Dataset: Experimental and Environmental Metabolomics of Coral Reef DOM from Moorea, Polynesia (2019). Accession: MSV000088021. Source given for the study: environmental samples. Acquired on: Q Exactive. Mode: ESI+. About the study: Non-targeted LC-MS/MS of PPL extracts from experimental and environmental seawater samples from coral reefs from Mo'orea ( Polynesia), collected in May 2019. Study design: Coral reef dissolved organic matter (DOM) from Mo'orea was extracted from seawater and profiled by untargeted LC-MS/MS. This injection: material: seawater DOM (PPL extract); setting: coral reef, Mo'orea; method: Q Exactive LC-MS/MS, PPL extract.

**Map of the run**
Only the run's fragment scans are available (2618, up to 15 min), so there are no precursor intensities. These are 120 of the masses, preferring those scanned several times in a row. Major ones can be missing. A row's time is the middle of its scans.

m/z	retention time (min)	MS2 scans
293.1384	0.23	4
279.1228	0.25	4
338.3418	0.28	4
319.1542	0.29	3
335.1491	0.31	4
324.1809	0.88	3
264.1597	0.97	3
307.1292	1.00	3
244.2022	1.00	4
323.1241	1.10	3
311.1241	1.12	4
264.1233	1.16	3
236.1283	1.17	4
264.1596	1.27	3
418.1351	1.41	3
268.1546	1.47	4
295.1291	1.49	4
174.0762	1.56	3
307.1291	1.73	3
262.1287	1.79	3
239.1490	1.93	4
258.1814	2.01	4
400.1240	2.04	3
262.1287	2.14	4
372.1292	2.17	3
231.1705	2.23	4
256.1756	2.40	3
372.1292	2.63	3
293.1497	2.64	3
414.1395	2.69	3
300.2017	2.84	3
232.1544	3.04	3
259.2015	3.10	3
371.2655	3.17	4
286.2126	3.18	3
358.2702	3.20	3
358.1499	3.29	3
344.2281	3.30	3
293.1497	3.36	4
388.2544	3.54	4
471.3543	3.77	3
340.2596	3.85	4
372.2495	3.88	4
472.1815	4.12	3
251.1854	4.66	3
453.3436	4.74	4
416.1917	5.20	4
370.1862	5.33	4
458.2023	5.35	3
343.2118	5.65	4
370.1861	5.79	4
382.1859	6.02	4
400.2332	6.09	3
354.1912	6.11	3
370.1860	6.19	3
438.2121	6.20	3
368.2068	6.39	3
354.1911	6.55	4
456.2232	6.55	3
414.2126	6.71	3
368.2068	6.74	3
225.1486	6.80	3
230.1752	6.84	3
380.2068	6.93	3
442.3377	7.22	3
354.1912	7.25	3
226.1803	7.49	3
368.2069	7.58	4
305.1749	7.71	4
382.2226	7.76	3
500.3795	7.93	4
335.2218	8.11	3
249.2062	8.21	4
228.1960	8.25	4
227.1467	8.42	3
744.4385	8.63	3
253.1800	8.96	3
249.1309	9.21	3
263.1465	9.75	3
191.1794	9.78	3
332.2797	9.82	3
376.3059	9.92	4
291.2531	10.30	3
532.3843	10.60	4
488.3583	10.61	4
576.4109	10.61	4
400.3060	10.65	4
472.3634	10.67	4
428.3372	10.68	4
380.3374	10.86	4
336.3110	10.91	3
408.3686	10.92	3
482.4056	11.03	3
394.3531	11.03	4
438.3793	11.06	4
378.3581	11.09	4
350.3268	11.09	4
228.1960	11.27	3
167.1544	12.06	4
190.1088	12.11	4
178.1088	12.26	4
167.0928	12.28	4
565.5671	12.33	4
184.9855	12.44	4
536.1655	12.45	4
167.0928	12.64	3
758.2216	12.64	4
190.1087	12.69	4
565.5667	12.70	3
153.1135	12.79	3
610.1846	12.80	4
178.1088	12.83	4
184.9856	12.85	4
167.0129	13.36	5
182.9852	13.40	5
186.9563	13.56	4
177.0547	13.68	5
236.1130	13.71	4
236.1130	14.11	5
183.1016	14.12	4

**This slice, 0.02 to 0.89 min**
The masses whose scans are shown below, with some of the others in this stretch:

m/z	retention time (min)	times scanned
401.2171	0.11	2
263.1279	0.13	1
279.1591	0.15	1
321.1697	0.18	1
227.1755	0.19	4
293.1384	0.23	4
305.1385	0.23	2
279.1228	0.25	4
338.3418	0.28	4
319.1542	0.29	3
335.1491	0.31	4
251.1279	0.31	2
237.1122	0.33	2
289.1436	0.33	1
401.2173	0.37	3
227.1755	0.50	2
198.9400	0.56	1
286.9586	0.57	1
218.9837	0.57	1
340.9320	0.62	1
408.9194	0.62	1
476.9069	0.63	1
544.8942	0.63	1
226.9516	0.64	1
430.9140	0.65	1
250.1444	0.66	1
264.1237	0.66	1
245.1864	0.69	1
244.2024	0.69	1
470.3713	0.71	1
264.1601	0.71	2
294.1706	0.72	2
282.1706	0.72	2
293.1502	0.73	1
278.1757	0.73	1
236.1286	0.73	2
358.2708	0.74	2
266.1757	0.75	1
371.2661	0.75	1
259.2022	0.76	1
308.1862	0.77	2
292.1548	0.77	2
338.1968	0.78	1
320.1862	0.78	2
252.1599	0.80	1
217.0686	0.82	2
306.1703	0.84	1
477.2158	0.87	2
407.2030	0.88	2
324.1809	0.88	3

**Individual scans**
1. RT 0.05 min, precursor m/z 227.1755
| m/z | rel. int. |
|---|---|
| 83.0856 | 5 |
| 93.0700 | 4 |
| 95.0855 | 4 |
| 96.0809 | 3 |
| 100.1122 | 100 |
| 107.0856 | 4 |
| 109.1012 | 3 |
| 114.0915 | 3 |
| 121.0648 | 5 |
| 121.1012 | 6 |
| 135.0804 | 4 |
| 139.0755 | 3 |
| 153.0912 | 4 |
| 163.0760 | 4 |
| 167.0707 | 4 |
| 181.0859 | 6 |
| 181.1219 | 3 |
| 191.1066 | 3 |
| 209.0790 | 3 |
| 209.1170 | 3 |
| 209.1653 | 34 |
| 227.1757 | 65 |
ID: Composition C12H23N2O2+; not identified further. (p = 0.99).
Peak formulas, by exact mass:
83.0856 C6H11+
100.1122 C6H14N+
107.0856 C8H11+
121.0648 C8H9O+
121.1012 C9H13+
135.0804 C9H11O+
209.1653 C12H21N2O+ (loss of H2O)
227.1757 precursor

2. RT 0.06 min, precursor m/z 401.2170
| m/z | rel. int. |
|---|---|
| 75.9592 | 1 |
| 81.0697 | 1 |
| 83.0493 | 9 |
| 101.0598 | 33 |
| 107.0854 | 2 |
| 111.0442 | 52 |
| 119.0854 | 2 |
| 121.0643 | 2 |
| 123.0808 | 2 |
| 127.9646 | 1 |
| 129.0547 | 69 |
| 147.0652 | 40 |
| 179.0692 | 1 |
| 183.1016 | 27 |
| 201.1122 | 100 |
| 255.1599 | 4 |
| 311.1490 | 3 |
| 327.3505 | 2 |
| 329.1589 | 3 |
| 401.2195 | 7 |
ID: Composition C20H33O8+; not identified further. (p = 1.00). Class: Carboxylic acids and derivatives.
Peak formulas, by exact mass:
83.0493 C5H7O+
101.0598 C5H9O2+
111.0442 C6H7O2+
129.0547 C6H9O3+
147.0652 C6H11O4+
183.1016 C10H15O3+
201.1122 C10H17O4+
401.2195 precursor

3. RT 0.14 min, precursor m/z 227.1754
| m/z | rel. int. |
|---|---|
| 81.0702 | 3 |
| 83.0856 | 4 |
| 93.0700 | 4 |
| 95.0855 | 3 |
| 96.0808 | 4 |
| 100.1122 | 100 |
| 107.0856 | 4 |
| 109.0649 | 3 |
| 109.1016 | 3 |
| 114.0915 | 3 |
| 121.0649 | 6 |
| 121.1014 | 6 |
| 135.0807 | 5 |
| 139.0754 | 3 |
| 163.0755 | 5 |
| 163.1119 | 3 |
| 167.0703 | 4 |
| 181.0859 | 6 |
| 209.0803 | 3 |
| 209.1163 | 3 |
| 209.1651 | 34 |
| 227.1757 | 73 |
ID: Composition C12H23N2O2+; not identified further. (p = 1.00).
Peak formulas, by exact mass:
83.0856 C6H11+
100.1122 C6H14N+
107.0856 C8H11+
121.0649 C8H9O+
121.1014 C9H13+
135.0807 C9H11O+
209.1651 C12H21N2O+ (loss of H2O)
227.1757 precursor

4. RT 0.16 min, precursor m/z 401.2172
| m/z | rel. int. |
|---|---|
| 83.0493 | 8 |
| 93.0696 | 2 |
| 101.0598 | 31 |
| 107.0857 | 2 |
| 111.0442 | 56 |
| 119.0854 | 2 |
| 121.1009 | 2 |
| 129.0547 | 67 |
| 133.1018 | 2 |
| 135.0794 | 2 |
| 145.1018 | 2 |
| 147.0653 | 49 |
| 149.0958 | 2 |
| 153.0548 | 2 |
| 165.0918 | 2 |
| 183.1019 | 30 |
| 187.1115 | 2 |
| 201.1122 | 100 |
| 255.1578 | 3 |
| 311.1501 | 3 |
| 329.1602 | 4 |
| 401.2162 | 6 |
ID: Composition C20H33O8+; not identified further. (p = 1.00). Class: Carboxylic acids and derivatives.
Peak formulas, by exact mass:
83.0493 C5H7O+
101.0598 C5H9O2+
111.0442 C6H7O2+
129.0547 C6H9O3+
147.0653 C6H11O4+
183.1019 C10H15O3+
201.1122 C10H17O4+
401.2162 precursor

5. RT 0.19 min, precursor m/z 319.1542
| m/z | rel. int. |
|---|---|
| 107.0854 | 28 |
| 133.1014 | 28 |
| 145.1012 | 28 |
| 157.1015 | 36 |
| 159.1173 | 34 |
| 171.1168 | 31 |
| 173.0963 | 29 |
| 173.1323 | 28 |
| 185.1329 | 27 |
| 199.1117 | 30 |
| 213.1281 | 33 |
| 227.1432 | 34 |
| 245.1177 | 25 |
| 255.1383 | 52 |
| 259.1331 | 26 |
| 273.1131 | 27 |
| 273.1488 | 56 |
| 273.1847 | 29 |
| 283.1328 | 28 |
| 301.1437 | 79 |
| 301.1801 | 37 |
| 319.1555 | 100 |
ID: Composition C18H23O5+; not identified further. (p = 1.00).
Ranked candidates for C18H22O5 [M+H]+:
8% Laurycolactone A, CC1=CC(=O)C2(C)C1CC(=O)C1(C)C3C(=O)OC(C3C)C(O)C21
6% 3-hydroxy-5,17-dioxo-4,5-secoestra-2,10-diene-3-oic acid, CC12CCC3C(=CC=C(O)C(=O)O)C(=O)CCC3C1CCC2=O
86% none of these
Peak formulas, by exact mass:
107.0854 C8H11+
133.1014 C10H13+
145.1012 C11H13+
157.1015 C12H13+
159.1173 C12H15+
171.1168 C13H15+
173.0963 C12H13O+
173.1323 C13H17+
185.1329 C14H17+
199.1117 C14H15O+
213.1281 C15H17O+
227.1432 C16H19O+ (loss of C2H4O4)
245.1177 C15H17O3+ (loss of C3H6O2)
255.1383 C17H19O2+ (loss of CH2O2 + H2O)
259.1331 C16H19O3+ (loss of C2H4O2)
273.1131 C16H17O4+ (loss of C2H6O)
273.1488 C17H21O3+ (loss of CH2O2)
283.1328 C18H19O3+ (loss of 2 H2O)
301.1437 C18H21O4+ (loss of H2O)
319.1555 precursor

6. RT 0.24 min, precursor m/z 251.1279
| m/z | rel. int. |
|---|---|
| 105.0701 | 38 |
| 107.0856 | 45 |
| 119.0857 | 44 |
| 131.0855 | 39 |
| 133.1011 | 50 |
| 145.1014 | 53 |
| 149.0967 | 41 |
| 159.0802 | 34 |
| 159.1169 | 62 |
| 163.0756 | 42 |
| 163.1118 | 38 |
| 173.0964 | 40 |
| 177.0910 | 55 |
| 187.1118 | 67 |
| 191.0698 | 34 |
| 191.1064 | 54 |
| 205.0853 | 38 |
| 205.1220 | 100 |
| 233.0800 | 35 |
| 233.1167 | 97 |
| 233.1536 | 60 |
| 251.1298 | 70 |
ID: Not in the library, but it fragments like a known compound (CC1C(=O)OC2C3=C(CO)C(=O)C=CC3(C)CCC12) offset by -12.0000 = -C. (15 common, 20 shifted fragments) Ion C14H19O4+, neutral C14H18O4. The formula is firmer than the structure.
Peak formulas, by exact mass:
105.0701 C8H9+
107.0856 C8H11+
119.0857 C9H11+
131.0855 C10H11+
133.1011 C10H13+
145.1014 C11H13+
149.0967 C10H13O+
159.0802 C11H11O+ (loss of C3H8O3)
159.1169 C12H15+ (loss of C2H4O4)
163.0756 C10H11O2+ (loss of C4H8O2)
163.1118 C11H15O+ (loss of C3H4O3)
173.0964 C12H13O+ (loss of C2H6O3)
177.0910 C11H13O2+ (loss of C3H6O2)
187.1118 C13H15O+ (loss of CH2O2 + H2O)
191.1064 C12H15O2+ (loss of C2H4O2)
205.1220 C13H17O2+ (loss of CH2O2)
233.1167 C14H17O3+ (loss of H2O)
251.1298 precursor

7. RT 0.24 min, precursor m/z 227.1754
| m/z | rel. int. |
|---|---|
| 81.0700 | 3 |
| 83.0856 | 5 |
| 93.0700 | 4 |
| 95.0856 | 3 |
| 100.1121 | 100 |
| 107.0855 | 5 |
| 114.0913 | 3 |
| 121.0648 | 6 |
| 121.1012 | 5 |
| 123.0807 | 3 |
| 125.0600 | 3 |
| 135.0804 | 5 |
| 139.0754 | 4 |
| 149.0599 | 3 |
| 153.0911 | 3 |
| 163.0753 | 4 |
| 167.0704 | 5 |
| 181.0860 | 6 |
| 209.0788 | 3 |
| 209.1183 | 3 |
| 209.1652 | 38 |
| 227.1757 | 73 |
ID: Composition C12H23N2O2+; not identified further. (p = 1.00).
Peak formulas, by exact mass:
83.0856 C6H11+
93.0700 C7H9+
100.1121 C6H14N+
107.0855 C8H11+
121.0648 C8H9O+
121.1012 C9H13+
135.0804 C9H11O+
139.0754 C8H11O2+ (loss of C4H12N2)
209.1652 C12H21N2O+ (loss of H2O)
227.1757 precursor

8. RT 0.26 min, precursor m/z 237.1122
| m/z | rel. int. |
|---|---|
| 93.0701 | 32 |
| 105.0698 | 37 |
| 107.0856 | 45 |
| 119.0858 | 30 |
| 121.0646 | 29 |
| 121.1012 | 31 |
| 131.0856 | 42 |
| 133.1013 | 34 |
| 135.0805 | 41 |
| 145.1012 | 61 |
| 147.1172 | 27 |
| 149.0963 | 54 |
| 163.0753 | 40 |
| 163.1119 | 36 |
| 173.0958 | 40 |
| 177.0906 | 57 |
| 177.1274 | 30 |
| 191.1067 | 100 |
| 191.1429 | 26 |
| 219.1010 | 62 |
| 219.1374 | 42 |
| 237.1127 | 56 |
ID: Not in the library, but it fragments like a known compound (CC(C(=O)O)=C1CCC2(C)CCC(=O)C(C)C2C1=O) offset by -28.0313 = -C2H4. (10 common, 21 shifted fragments) Formula C13H16O4, [M+H]+. The link is tentative.
Peak formulas, by exact mass:
93.0701 C7H9+
105.0698 C8H9+
107.0856 C8H11+
119.0858 C9H11+
121.0646 C8H9O+
121.1012 C9H13+
131.0856 C10H11+
133.1013 C10H13+
135.0805 C9H11O+
145.1012 C11H13+ (loss of C2H4O4)
147.1172 C11H15+ (loss of C2H2O4)
149.0963 C10H13O+ (loss of C3H4O3)
163.0753 C10H11O2+ (loss of C3H6O2)
163.1119 C11H15O+ (loss of C2H2O3)
173.0958 C12H13O+ (loss of CH2O2 + H2O)
177.0906 C11H13O2+ (loss of C2H4O2)
191.1067 C12H15O2+ (loss of CH2O2)
219.1010 C13H15O3+ (loss of H2O)
237.1127 precursor

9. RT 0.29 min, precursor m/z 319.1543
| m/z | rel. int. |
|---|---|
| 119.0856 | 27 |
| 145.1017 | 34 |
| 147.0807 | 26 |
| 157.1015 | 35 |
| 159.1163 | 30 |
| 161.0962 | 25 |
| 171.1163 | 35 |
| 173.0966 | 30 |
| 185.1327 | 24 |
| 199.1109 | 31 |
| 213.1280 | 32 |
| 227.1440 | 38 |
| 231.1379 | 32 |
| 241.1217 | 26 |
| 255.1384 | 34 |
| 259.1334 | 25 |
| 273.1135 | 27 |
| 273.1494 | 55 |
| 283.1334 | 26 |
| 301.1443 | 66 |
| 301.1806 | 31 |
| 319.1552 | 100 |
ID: Composition C18H23O5+; not identified further. (p = 1.00).
Peak formulas, by exact mass:
119.0856 C9H11+
145.1017 C11H13+
147.0807 C10H11O+
157.1015 C12H13+
159.1163 C12H15+
161.0962 C11H13O+
171.1163 C13H15+
173.0966 C12H13O+
185.1327 C14H17+
213.1280 C15H17O+
227.1440 C16H19O+ (loss of C2H4O4)
231.1379 C15H19O2+ (loss of C3H4O3)
241.1217 C16H17O2+ (loss of C2H6O3)
255.1384 C17H19O2+ (loss of CH2O2 + H2O)
259.1334 C16H19O3+ (loss of C2H4O2)
273.1494 C17H21O3+ (loss of CH2O2)
283.1334 C18H19O3+ (loss of 2 H2O)
301.1443 C18H21O4+ (loss of H2O)
319.1552 precursor

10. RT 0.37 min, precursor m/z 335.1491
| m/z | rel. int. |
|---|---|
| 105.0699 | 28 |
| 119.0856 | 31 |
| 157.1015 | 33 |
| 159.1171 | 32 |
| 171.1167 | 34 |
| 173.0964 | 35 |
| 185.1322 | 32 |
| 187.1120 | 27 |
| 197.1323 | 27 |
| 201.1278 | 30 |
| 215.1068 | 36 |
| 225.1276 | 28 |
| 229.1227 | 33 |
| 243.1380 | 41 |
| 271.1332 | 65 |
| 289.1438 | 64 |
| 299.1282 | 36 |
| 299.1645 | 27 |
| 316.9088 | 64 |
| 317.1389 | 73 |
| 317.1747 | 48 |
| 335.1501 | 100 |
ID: C18H23O6+; most likely C18H22O6 as [M+H]+. No structure assigned. (p = 0.73).
Peak formulas, by exact mass:
105.0699 C8H9+
119.0856 C9H11+
157.1015 C12H13+
159.1171 C12H15+
171.1167 C13H15+
173.0964 C12H13O+
185.1322 C14H17+
187.1120 C13H15O+
197.1323 C15H17+
201.1278 C14H17O+
215.1068 C14H15O2+
225.1276 C16H17O+
229.1227 C15H17O2+
243.1380 C16H19O2+ (loss of C2H4O4)
271.1332 C17H19O3+ (loss of CH2O2 + H2O)
289.1438 C17H21O4+ (loss of CH2O2)
299.1282 C18H19O4+ (loss of 2 H2O)
317.1389 C18H21O5+ (loss of H2O)
335.1501 precursor

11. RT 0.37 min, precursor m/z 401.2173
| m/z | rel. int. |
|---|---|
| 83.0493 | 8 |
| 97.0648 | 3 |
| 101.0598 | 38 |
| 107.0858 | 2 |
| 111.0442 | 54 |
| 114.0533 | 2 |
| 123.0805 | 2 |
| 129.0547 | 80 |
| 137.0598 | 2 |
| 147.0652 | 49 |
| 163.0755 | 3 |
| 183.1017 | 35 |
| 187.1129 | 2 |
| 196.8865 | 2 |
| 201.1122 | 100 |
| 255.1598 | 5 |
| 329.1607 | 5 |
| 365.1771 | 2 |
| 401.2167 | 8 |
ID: Composition C20H33O8+; not identified further. (p = 1.00). Class: Carboxylic acids and derivatives.
Peak formulas, by exact mass:
83.0493 C5H7O+
101.0598 C5H9O2+
111.0442 C6H7O2+
129.0547 C6H9O3+
147.0652 C6H11O4+
183.1017 C10H15O3+
201.1122 C10H17O4+
255.1598 C14H23O4+
329.1607 C16H25O7+ (loss of C4H8O)
401.2167 precursor

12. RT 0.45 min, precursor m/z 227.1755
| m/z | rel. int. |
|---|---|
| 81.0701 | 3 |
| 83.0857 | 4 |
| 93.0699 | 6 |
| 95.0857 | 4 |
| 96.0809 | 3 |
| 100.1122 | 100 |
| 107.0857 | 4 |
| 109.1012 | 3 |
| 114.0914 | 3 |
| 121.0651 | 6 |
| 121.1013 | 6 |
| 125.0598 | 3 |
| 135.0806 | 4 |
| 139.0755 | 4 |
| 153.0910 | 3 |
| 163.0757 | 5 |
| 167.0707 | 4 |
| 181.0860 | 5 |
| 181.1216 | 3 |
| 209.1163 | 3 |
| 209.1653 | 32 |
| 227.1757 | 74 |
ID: Composition C12H23N2O2+; not identified further. (p = 0.99).
Peak formulas, by exact mass:
83.0857 C6H11+
93.0699 C7H9+
100.1122 C6H14N+
121.0651 C8H9O+
121.1013 C9H13+
135.0806 C9H11O+
209.1653 C12H21N2O+ (loss of H2O)
227.1757 precursor

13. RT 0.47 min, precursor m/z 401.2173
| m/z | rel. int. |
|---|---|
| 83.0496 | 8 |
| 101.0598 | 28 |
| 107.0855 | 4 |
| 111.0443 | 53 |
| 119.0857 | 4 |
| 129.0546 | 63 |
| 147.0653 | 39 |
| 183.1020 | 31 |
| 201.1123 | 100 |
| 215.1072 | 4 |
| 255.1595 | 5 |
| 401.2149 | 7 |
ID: Composition C20H33O8+; not identified further. (p = 1.00). Class: Carboxylic acids and derivatives.
Peak formulas, by exact mass:
83.0496 C5H7O+
101.0598 C5H9O2+
107.0855 C8H11+
111.0443 C6H7O2+
129.0546 C6H9O3+
147.0653 C6H11O4+
183.1020 C10H15O3+
201.1123 C10H17O4+
215.1072 C14H15O2+
255.1595 C14H23O4+
401.2149 precursor

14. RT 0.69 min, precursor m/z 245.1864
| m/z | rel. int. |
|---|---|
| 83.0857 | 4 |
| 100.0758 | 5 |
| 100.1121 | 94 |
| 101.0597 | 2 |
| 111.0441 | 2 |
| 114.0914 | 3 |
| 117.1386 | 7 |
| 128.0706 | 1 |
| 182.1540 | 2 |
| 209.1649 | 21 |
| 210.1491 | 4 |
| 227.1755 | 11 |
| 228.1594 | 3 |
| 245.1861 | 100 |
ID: C12H25N2O3+; most likely C12H24N2O3 as [M+H]+. No structure assigned. (p = 0.99).
Ranked candidates for C12H24N2O3 [M+H]+:
22% 6-(6-aminohexylamino)-6-oxohexanoic acid, NCCCCCCNC(=O)CCCCC(=O)O (in silico)
78% none of these
Peak formulas, by exact mass:
83.0857 C6H11+
100.0758 C5H10NO+
100.1121 C6H14N+
117.1386 C6H17N2+
209.1649 C12H21N2O+ (loss of 2 H2O)
210.1491 C12H20NO2+ (loss of H2O + NH3)
227.1755 C12H23N2O2+ (loss of H2O)
245.1861 precursor

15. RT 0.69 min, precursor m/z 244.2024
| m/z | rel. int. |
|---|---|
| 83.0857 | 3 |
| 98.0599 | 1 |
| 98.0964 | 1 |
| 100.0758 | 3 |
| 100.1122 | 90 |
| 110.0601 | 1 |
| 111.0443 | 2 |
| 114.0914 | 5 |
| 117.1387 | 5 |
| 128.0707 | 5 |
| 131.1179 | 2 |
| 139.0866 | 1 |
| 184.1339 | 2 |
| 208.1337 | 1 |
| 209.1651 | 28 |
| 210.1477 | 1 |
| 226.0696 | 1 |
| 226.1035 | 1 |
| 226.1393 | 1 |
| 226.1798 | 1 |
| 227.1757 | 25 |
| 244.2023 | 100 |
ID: Composition C12H26N3O2+; not identified further. (p = 1.00).
Peak formulas, by exact mass:
100.1122 C6H14N+
114.0914 C6H12NO+
117.1387 C6H17N2+
128.0707 C6H10NO2+
209.1651 C12H21N2O+ (loss of H2O + NH3)
227.1757 C12H23N2O2+ (loss of NH3)
244.2023 precursor

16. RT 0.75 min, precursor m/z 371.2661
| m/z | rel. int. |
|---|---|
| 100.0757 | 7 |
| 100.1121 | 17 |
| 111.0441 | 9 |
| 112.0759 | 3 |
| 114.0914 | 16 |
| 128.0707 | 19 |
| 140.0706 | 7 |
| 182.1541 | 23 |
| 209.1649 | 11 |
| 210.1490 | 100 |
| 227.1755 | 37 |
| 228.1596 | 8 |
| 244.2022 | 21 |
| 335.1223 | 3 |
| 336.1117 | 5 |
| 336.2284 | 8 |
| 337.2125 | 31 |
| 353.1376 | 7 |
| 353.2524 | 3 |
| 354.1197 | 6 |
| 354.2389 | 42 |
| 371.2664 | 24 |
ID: [M+H]+ of C18H34N4O4, probably N'-[6-[(6-amino-6-oxohexanoyl)amino]hexyl]hexanediamide, NC(=O)CCCCC(=O)NCCCCCCNC(=O)CCCCC(N)=O. (p = 0.75).
Ranked candidates for C18H34N4O4 [M+H]+:
75% N'-[6-[(6-amino-6-oxohexanoyl)amino]hexyl]hexanediamide, NC(=O)CCCCC(=O)NCCCCCCNC(=O)CCCCC(N)=O
25% none of these
Peak formulas, by exact mass:
100.0757 C5H10NO+ (*CCCCC(N)=O)
100.1121 C6H14N+
111.0441 C6H7O2+
114.0914 C6H12NO+
128.0707 C6H10NO2+ (*C(=O)CCCCC(N)=O)
140.0706 C7H10NO2+
182.1541 C11H20NO+
209.1649 C12H21N2O+
210.1490 C12H20NO2+
227.1755 C12H23N2O2+ (*CCCCCCNC(=O)CCCCC(N)=O)
228.1596 C12H22NO3+
244.2022 C12H26N3O2+ (*NCCCCCCNC(=O)CCCCC(N)=O)
336.2284 C18H30N3O3+ (loss of H2O + NH3)
354.2389 C18H32N3O4+ (loss of NH3)
371.2664 precursor

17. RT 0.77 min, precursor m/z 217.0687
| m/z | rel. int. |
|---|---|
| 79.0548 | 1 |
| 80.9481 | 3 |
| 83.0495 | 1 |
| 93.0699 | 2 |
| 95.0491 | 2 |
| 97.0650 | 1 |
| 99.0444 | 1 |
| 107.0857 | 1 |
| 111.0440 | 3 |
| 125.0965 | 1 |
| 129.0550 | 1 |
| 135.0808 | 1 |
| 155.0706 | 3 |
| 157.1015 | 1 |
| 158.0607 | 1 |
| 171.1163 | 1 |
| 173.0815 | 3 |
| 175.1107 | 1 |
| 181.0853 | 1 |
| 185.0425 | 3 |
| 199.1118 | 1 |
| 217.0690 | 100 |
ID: Tentative composition C7H14NaO6+.

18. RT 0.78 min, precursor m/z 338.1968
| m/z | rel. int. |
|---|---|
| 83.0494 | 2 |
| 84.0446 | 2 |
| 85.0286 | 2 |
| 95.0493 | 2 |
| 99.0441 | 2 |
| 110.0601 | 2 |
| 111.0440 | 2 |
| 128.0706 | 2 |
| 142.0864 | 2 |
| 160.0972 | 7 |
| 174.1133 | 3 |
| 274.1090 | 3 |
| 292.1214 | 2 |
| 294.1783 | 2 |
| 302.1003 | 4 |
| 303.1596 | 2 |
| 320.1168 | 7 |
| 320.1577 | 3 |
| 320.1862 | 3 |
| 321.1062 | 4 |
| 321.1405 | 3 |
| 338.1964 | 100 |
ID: Tentative composition C18H28NO5+. A better scan would help confirm this. (p = 0.83).
Ranked candidates for C18H27NO5 [M+H]+:
17% Propanidid, CCCOC(=O)Cc1ccc(OCC(=O)N(CC)CC)c(OC)c1
83% none of these
Peak formulas, by exact mass:
83.0494 C5H7O+
84.0446 C4H6NO+
85.0286 C4H5O2+
95.0493 C6H7O+
99.0441 C5H7O2+
110.0601 C6H8NO+
111.0440 C6H7O2+
128.0706 C6H10NO2+
142.0864 C7H12NO2+
160.0972 C7H14NO3+
174.1133 C8H16NO3+
303.1596 C18H23O4+ (loss of H2O + NH3)
320.1862 C18H26NO4+ (loss of H2O)
338.1964 precursor

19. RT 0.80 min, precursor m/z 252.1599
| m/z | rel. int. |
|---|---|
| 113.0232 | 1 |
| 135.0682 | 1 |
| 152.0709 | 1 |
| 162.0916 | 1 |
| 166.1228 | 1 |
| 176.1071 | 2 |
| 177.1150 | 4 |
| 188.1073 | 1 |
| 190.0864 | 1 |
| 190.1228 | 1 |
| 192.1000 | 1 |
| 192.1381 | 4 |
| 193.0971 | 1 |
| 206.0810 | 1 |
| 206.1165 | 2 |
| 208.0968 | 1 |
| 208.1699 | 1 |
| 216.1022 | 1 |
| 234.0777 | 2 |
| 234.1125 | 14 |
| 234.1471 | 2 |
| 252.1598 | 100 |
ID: Tentative composition C14H22NO3+. A better scan would help confirm this.

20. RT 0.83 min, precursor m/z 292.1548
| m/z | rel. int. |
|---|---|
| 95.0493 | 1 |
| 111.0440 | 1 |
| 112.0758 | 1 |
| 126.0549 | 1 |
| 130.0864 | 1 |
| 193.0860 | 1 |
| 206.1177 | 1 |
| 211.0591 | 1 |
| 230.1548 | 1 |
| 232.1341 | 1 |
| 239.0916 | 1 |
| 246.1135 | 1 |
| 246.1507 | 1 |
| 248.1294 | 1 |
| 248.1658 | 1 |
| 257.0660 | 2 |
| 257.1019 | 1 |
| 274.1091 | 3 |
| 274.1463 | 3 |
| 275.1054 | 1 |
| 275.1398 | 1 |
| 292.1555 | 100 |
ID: C16H22NO4+; most likely C16H21NO4 as [M+H]+. No structure assigned. (p = 0.72).
Ranked candidates for C16H21NO4 [M+H]+:
12% 4-cyano-4-(3,4-dimethoxyphenyl)-5-methylhexanoic acid, COc1ccc(C(C#N)(CCC(=O)O)C(C)C)cc1OC
88% none of these
Peak formulas, by exact mass:
95.0493 C6H7O+
111.0440 C6H7O2+
112.0758 C6H10NO+
126.0549 C6H8NO2+
130.0864 C6H12NO2+
193.0860 C11H13O3+ (loss of C5H9NO)
206.1177 C12H16NO2+ (loss of C4H6O2)
230.1548 C15H20NO+ (loss of CH2O3)
232.1341 C14H18NO2+ (loss of C2H4O2)
246.1135 C14H16NO3+ (loss of C2H6O)
292.1555 precursor

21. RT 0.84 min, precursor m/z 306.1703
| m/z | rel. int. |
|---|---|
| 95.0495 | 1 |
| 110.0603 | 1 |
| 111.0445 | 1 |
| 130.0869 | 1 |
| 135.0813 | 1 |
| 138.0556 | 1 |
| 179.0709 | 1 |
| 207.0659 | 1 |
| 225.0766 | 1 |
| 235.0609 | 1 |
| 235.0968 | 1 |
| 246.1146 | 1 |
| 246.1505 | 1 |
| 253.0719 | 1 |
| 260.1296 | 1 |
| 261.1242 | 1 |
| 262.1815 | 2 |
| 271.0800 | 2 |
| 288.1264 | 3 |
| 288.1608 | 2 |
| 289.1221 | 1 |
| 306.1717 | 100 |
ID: Tentative composition C17H24NO4+. A better scan would help confirm this. (p = 0.88).
Peak formulas, by exact mass:
95.0495 C6H7O+
110.0603 C6H8NO+
111.0445 C6H7O2+
130.0869 C6H12NO2+
135.0813 C9H11O+
138.0556 C7H8NO2+
179.0709 C10H11O3+
207.0659 C11H11O4+ (loss of C6H13N)
235.0968 C13H15O4+ (loss of C4H9N)
306.1717 precursor

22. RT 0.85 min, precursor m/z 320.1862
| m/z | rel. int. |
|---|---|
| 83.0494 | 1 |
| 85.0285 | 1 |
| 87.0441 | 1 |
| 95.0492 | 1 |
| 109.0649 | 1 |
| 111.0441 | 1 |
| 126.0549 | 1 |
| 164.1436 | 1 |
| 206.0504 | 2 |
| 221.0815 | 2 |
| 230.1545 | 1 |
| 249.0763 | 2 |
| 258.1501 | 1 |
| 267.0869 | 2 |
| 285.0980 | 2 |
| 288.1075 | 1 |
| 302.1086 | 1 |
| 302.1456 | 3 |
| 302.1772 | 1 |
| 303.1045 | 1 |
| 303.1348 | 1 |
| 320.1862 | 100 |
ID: Tentative composition C18H26NO4+. A better scan would help confirm this. (p = 0.83).
Peak formulas, by exact mass:
83.0494 C5H7O+
85.0285 C4H5O2+
87.0441 C4H7O2+
95.0492 C6H7O+
109.0649 C7H9O+
111.0441 C6H7O2+
126.0549 C6H8NO2+
164.1436 C11H18N+
221.0815 C12H13O4+ (loss of C6H13N)
230.1545 C15H20NO+ (loss of C3H6O3)
320.1862 precursor

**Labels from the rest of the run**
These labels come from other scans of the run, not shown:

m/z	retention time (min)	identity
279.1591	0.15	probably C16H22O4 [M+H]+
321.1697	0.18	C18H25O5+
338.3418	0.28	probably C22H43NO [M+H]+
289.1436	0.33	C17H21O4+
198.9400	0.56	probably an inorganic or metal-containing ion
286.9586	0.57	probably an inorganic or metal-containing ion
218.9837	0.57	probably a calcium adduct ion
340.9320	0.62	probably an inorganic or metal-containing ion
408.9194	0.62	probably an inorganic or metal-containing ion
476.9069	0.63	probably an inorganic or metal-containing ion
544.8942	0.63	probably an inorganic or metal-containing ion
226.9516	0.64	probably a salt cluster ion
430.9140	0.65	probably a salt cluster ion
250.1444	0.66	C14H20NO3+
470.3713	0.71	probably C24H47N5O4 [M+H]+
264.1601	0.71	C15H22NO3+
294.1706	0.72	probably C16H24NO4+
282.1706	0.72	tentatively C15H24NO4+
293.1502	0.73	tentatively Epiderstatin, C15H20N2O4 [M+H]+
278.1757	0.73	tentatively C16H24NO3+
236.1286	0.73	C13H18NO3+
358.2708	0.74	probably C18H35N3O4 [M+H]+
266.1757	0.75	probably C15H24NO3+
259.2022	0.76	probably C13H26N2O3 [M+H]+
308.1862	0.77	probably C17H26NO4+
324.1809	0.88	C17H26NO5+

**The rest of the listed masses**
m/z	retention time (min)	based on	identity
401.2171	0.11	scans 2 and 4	C20H33O8+
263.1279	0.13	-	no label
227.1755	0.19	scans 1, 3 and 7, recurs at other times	C12H23N2O2+ (perhaps background, or a peak's tail)
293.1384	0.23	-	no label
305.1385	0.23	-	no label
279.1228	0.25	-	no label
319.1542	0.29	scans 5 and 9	C18H23O5+
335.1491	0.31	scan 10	probably C18H22O6 [M+H]+
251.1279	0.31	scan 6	C14H19O4+
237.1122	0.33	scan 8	probably C13H16O4 [M+H]+
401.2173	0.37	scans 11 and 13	C20H33O8+
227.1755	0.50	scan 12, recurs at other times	C12H23N2O2+ (perhaps background, or a peak's tail)
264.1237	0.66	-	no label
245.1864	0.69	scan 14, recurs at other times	probably C12H24N2O3 [M+H]+ (perhaps background, or a peak's tail)
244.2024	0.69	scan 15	C12H26N3O2+
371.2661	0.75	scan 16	likely N'-[6-[(6-amino-6-oxohexanoyl)amino]hexyl]hexanediamide, C18H34N4O4 [M+H]+, usually a lab contaminant
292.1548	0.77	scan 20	probably C16H21NO4 [M+H]+
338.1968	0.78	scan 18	tentatively C18H28NO5+
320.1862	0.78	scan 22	tentatively C18H26NO4+
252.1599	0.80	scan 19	tentatively C14H22NO3+
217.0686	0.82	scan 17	tentatively C7H14NaO6+
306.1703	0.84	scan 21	tentatively C17H24NO4+
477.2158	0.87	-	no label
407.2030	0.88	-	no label